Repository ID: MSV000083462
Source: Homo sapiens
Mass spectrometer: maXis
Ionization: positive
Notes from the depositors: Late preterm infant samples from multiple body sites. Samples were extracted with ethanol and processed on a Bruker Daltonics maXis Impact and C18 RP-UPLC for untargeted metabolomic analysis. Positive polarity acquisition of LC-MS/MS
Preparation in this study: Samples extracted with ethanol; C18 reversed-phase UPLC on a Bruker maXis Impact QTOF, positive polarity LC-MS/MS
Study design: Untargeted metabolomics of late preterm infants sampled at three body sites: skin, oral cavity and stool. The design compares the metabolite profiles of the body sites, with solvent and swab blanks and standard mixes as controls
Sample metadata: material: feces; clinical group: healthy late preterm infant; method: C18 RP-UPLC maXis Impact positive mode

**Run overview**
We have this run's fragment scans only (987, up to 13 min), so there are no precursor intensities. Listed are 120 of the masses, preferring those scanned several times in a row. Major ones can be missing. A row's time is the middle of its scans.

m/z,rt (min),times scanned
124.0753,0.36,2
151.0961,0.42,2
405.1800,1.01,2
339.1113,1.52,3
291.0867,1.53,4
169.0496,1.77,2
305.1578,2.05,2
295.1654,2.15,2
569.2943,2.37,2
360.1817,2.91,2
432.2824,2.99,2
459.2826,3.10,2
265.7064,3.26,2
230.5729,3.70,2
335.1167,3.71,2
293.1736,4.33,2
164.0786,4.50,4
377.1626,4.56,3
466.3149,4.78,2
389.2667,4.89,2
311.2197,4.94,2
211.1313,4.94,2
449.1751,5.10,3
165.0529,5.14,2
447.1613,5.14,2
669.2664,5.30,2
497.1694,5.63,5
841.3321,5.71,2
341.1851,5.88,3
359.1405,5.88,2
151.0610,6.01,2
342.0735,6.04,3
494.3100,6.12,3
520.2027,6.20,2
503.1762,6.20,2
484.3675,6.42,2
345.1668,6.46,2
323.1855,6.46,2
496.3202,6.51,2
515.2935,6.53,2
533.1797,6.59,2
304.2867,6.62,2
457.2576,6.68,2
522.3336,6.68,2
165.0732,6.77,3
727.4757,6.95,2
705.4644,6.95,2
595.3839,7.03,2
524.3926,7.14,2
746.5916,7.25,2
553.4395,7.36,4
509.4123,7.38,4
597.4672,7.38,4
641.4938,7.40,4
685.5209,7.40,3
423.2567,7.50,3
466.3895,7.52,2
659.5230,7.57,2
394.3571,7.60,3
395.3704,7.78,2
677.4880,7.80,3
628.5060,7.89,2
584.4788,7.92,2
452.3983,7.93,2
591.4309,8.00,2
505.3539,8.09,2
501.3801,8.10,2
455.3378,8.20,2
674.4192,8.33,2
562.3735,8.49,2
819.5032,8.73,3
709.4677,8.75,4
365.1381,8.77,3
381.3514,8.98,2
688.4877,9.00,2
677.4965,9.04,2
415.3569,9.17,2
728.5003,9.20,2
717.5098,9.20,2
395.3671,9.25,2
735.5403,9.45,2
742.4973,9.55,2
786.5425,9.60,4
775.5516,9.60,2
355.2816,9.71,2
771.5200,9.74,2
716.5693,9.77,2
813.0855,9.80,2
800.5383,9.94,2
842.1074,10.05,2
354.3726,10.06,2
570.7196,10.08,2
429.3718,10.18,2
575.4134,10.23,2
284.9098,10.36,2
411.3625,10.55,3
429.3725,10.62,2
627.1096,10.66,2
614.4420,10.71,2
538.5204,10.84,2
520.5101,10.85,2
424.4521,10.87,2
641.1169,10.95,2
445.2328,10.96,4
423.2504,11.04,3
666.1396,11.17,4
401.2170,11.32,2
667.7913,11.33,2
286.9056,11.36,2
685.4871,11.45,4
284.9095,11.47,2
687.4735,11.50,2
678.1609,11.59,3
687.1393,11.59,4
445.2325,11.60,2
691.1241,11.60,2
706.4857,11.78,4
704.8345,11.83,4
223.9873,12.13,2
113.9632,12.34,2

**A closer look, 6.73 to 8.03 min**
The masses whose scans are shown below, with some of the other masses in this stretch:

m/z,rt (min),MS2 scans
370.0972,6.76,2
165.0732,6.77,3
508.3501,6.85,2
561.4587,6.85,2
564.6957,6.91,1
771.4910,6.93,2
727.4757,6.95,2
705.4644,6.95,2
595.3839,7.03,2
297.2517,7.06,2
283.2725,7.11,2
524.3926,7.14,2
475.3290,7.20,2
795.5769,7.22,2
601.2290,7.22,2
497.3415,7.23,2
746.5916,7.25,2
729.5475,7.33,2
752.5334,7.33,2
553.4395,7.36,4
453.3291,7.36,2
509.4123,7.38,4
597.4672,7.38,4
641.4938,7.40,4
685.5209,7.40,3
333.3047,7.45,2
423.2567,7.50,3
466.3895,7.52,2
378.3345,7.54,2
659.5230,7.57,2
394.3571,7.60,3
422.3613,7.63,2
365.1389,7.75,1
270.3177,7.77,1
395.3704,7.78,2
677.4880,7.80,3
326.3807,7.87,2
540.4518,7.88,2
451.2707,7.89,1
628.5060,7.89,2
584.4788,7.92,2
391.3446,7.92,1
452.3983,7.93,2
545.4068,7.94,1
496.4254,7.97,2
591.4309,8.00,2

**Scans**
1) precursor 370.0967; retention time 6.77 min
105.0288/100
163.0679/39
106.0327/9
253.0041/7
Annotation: No confident match or formula.

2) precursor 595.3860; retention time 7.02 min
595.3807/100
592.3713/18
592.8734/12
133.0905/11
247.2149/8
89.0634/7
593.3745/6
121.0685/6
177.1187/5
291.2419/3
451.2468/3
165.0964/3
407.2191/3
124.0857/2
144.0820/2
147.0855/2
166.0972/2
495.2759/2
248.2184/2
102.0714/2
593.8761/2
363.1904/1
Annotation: Ion formula probably C31H56NaO9+. This scan alone may not settle the call.

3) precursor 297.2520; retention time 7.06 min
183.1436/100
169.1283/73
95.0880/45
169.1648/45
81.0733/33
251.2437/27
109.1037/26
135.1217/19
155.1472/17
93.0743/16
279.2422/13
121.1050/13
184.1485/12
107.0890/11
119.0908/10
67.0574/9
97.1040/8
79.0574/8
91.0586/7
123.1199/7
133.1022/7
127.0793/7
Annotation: Losses from the precursor: H2O to 279.2422, CH2O2 to 251.2437.

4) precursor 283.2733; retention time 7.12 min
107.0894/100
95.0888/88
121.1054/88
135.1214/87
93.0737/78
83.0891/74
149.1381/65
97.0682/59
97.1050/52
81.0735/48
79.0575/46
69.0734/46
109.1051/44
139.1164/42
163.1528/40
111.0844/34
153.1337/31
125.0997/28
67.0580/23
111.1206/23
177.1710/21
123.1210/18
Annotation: Unknown.

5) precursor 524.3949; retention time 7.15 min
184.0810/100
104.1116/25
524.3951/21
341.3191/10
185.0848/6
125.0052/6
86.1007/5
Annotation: Ranked ion formulas (unconfirmed): C34H54NOS+, score 0.09.

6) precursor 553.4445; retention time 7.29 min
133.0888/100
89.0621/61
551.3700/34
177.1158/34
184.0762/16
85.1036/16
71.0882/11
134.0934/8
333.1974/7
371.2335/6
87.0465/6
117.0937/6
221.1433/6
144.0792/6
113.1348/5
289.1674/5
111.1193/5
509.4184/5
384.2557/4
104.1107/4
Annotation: Ion formula probably C28H61N2O8+. This ion alone may not settle the call.
Peaks:
  m/z 509.4184 C26H57N2O7+
  m/z 384.2557 C17H38NO8+
  m/z 184.0762 C12H10NO+
  m/z 144.0792 C10H10N+

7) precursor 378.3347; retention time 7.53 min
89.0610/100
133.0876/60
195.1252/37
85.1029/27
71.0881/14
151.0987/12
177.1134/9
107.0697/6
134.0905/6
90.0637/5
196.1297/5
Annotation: Fragments with one fitting formula: 107.0697 C4H11O3+, 89.0610 C4H9O2+, 85.1029 C6H13+.

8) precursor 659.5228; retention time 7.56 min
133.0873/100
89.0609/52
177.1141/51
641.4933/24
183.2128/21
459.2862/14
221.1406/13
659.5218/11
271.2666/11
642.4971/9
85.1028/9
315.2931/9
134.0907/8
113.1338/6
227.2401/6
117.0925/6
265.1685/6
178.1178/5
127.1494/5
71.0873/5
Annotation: Ion formula probably C33H72NO11+. What was isolated is the M+1 isotope of that ion.

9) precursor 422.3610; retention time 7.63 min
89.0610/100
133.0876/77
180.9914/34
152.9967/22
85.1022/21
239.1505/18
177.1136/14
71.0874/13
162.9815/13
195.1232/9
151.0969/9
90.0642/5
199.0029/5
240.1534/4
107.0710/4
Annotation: Fragments with one fitting formula: 89.0610 C4H9O2+, 85.1022 C6H13+.

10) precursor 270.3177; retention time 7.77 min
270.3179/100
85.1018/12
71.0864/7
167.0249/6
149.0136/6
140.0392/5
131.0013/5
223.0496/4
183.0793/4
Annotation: Ion formula C18H40N+; adduct and structure open.

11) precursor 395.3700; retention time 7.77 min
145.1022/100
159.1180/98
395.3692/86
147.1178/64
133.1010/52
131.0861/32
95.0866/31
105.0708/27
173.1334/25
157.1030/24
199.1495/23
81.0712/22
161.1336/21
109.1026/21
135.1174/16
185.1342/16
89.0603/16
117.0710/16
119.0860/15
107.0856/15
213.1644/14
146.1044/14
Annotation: Ion formula probably C29H47+.
Candidates, with the chance of each:
  Ikshusterol, CCC(CCC(C)C1CCC2C3C(O)C=C4CC(O)CCC4(C)C3CCC12C)C(C)C as [M+H-2H2O]+ (19%)
  Stigmast-4-ene-3,6-diol, CCC(CCC(C)C1CCC2C3CC(O)C4=CC(O)CCC4(C)C3CCC12C)C(C)C as [M+H-2H2O]+ (4%)
  CCC(CCC(C)C1CCC2C3C=CC4=CC=CCC4(C)C3CCC12C)C(C)C as [M+H]+ (4%)
  none of these (73%)
Peaks:
  m/z 395.3692 precursor
  m/z 213.1644 C16H21+
  m/z 199.1495 C15H19+
  m/z 185.1342 C14H17+
  m/z 173.1334 C13H17+
  m/z 161.1336 C12H17+
  m/z 159.1180 C12H15+
  m/z 147.1178 C11H15+
  m/z 145.1022 C11H13+
  m/z 135.1174 C10H15+
  m/z 133.1010 C10H13+
  m/z 131.0861 C10H11+
  m/z 119.0860 C9H11+
  m/z 117.0710 C9H9+
  m/z 109.1026 C8H13+
  m/z 107.0856 C8H11+
  m/z 105.0708 C8H9+
  m/z 95.0866 C7H11+
  m/z 81.0712 C6H9+

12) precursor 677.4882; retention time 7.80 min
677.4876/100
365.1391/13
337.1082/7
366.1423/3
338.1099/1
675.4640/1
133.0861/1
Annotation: Ion formula probably C34H70NaO11+. This ion alone may not settle the call.

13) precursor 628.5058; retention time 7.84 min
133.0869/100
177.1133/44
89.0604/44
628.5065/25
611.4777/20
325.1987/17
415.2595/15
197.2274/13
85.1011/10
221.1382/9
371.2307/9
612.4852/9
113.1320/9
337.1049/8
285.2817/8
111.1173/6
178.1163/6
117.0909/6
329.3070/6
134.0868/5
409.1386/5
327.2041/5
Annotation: Ion formula probably C32H70NO10+. This scan alone may not settle the call.
Candidates for C32H66O10 [M+NH4]+, with the chance of each:
  CCCCCCCCCCCCCCOCCOCCOCCOCCOCCOCCOCCOCCOCCO (26%)
  CCCCCCCCOCCOCCOCCOCCOCCOCCOCCOCCOCCOCCCCCC (3%)
  CCCCCCCOCCOCCOCCOCCOCCOCCOCCOCCOCCOCCCCCCC (3%)
  none of these (68%)
Peaks:
  m/z 611.4777 C32H67O10+
  m/z 371.2307 C16H35O9+
  m/z 325.1987 C18H29O5+
  m/z 285.2817 C18H37O2+
  m/z 221.1382 C10H21O5+
  m/z 197.2274 C14H29+
  m/z 177.1133 C8H17O4+
  m/z 133.0869 C6H13O3+
  m/z 117.0909 C6H13O2+
  m/z 113.1320 C8H17+
  m/z 111.1173 C8H15+
  m/z 89.0604 C4H9O2+
  m/z 85.1011 C6H13+

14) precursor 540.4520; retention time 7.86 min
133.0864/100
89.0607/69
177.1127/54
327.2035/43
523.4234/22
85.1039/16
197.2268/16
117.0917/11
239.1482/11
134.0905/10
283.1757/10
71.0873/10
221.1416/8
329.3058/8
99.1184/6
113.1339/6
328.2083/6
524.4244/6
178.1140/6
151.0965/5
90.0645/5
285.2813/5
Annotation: Ion formula probably C28H62NO8+. This scan alone may not settle the call.
Candidates for C28H58O8 [M+NH4]+, with the chance of each:
  CCCCCCCCCCCCCCOCCOCCOCCOCCOCCOCCOCCO (35%)
  none of these (65%)
Peaks:
  m/z 523.4234 C28H59O8+
  m/z 327.2035 C14H31O8+
  m/z 285.2813 C18H37O2+
  m/z 283.1757 C12H27O7+
  m/z 239.1482 C10H23O6+
  m/z 197.2268 C14H29+
  m/z 151.0965 C6H15O4+
  m/z 117.0917 C6H13O2+
  m/z 113.1339 C8H17+
  m/z 99.1184 C7H15+
  m/z 71.0873 C5H11+

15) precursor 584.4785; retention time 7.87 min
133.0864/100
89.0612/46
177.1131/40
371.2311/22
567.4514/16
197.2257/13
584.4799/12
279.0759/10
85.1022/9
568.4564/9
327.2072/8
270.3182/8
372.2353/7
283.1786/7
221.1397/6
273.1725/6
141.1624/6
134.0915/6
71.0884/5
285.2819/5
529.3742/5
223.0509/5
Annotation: Ion formula probably C30H66NO9+. This scan alone may not settle the call.
Candidates for C30H62O9 [M+NH4]+, with the chance of each:
  CCCCCCCCCCCCCCOCCOCCOCCOCCOCCOCCOCCOCCO (31%)
  none of these (69%)
Peaks:
  m/z 567.4514 C30H63O9+
  m/z 371.2311 C16H35O9+
  m/z 285.2819 C18H37O2+
  m/z 270.3182 C18H40N+
  m/z 221.1397 C10H21O5+
  m/z 197.2257 C14H29+
  m/z 177.1131 C8H17O4+
  m/z 141.1624 C10H21+
  m/z 133.0864 C6H13O3+
  m/z 89.0612 C4H9O2+
  m/z 85.1022 C6H13+

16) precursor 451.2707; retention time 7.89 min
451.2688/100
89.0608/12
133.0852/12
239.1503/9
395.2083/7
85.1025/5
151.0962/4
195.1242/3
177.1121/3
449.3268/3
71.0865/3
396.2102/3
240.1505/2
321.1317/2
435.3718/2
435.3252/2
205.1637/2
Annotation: Losses from the precursor: C4H8 to 395.2083. Fragments with one fitting formula: 89.0608 C4H9O2+, 85.1025 C6H13+, 71.0865 C5H11+. Ranked ion formulas (unconfirmed): C25H39O7+, score 0.36.

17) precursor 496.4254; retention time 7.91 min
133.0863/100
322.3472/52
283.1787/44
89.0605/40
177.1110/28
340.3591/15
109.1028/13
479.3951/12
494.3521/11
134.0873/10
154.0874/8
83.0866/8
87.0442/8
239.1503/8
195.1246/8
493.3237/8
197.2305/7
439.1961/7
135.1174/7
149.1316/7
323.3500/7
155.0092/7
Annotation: Ion C26H58NO7+, likely [M+NH4]+ of C26H54O7; structure open. This scan alone may not settle the call.
Candidates for C26H54O7 [M+NH4]+, with the chance of each:
  3,6,9,12,15,18-Hexaoxadotriacontan-1-ol, CCCCCCCCCCCCCCOCCOCCOCCOCCOCCOCCO (28%)
  CCCCCCCCCCCCC(C)OCCOCCOCCOCCOCCOCCO (in silico) (5%)
  none of these (67%)
Peaks:
  m/z 479.3951 C26H55O7+
  m/z 239.1503 C10H23O6+
  m/z 154.0874 C8H12NO2+
  m/z 149.1316 C11H17+
  m/z 135.1174 C10H15+
  m/z 109.1028 C8H13+
  m/z 87.0442 C4H7O2+
  m/z 83.0866 C6H11+

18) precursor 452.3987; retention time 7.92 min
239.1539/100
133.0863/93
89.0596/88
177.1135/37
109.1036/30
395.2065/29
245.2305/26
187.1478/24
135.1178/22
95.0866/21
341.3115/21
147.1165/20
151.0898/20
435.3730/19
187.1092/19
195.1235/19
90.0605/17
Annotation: Ion C24H54NO6+, likely [M+NH4]+ of C24H50O6; structure open. This scan alone may not settle the call.
Candidates for C24H50O6 [M+NH4]+, with the chance of each:
  CCCCCCCCCCCCCCOCCOCCOCCOCCOCCO (49%)
  none of these (51%)
Peaks:
  m/z 195.1235 C8H19O5+
  m/z 187.1478 C14H19+
  m/z 147.1165 C11H15+
  m/z 135.1178 C10H15+
  m/z 95.0866 C7H11+

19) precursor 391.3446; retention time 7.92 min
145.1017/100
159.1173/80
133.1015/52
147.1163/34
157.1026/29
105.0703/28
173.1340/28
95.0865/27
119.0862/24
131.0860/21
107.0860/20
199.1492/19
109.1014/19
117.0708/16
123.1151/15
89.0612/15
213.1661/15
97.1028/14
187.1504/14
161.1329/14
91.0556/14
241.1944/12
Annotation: Fragments with one fitting formula: 107.0860 C8H11+, 97.1028 C7H13+, 95.0865 C7H11+, 89.0612 C4H9O2+. Ranked ion formulas (unconfirmed): C22H47O5+, score 0.24.

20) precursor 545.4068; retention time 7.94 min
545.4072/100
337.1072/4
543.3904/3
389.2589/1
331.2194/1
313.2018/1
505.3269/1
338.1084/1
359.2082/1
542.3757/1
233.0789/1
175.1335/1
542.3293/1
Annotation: Ion formula probably C28H58NaO8+. This ion alone may not settle the call.

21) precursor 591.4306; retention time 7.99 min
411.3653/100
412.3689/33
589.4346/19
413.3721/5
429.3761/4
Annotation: Ion formula probably C35H59O7+. This scan alone may not settle the call.
Candidates for C35H58O7 [M+H]+, with the chance of each:
  CCC(CCC(C)C1CCC2C3C(=O)C=C4CC(OC5OC(CO)C(O)C(O)C5O)CCC4(C)C3CCC12C)C(C)C (18%)
  none of these (82%)
Peaks:
  m/z 429.3761 C29H49O2+
  m/z 411.3653 C29H47O+

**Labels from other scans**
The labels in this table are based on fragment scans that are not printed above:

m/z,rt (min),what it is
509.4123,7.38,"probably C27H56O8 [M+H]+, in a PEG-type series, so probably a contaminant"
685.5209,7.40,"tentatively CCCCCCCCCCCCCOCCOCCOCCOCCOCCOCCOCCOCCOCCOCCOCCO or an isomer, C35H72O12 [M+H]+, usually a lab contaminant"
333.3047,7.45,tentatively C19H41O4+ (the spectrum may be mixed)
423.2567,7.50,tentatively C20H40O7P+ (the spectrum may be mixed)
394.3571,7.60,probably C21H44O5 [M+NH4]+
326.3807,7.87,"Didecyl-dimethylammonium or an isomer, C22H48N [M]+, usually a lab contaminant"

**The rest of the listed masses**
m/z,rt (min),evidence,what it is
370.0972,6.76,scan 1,unknown
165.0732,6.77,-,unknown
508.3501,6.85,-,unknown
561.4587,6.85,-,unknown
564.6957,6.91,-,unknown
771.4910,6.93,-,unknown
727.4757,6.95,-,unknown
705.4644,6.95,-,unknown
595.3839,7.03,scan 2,tentatively C31H56NaO9+
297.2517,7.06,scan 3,unknown
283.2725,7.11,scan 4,unknown
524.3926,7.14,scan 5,unknown
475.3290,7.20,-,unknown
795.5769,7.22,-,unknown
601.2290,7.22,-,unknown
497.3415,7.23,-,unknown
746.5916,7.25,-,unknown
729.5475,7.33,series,"probably a PEG-type polymer or detergent, one of a series 44.026 Da apart in neutral mass"
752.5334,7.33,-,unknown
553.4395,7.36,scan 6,tentatively C28H61N2O8+
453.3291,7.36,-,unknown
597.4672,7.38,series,"probably a PEG-type polymer or detergent, one of a series 44.026 Da apart in neutral mass"
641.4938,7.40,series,"probably a PEG-type polymer or detergent, one of a series 44.026 Da apart in neutral mass"
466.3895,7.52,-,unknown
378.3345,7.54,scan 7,unknown
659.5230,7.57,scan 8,perhaps an isotope peak of C33H72NO11+
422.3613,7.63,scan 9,unknown
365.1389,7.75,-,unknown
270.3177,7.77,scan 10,probably C18H40N+
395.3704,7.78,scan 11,tentatively C29H47+
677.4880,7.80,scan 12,tentatively C34H70NaO11+
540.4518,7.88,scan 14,"tentatively C28H62NO8+, in a PEG-type series, so probably a contaminant"
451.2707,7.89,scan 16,unknown
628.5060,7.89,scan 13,"tentatively C32H70NO10+, in a PEG-type series, so probably a contaminant"
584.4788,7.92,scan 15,"tentatively C30H66NO9+, in a PEG-type series, so probably a contaminant"
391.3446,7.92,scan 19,unknown
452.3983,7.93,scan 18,"probably C24H50O6 [M+NH4]+, in a PEG-type series, so probably a contaminant"
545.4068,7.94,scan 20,tentatively C28H58NaO8+
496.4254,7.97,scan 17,"probably C26H54O7 [M+NH4]+, in a PEG-type series, so probably a contaminant"
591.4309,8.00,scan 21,tentatively C35H59O7+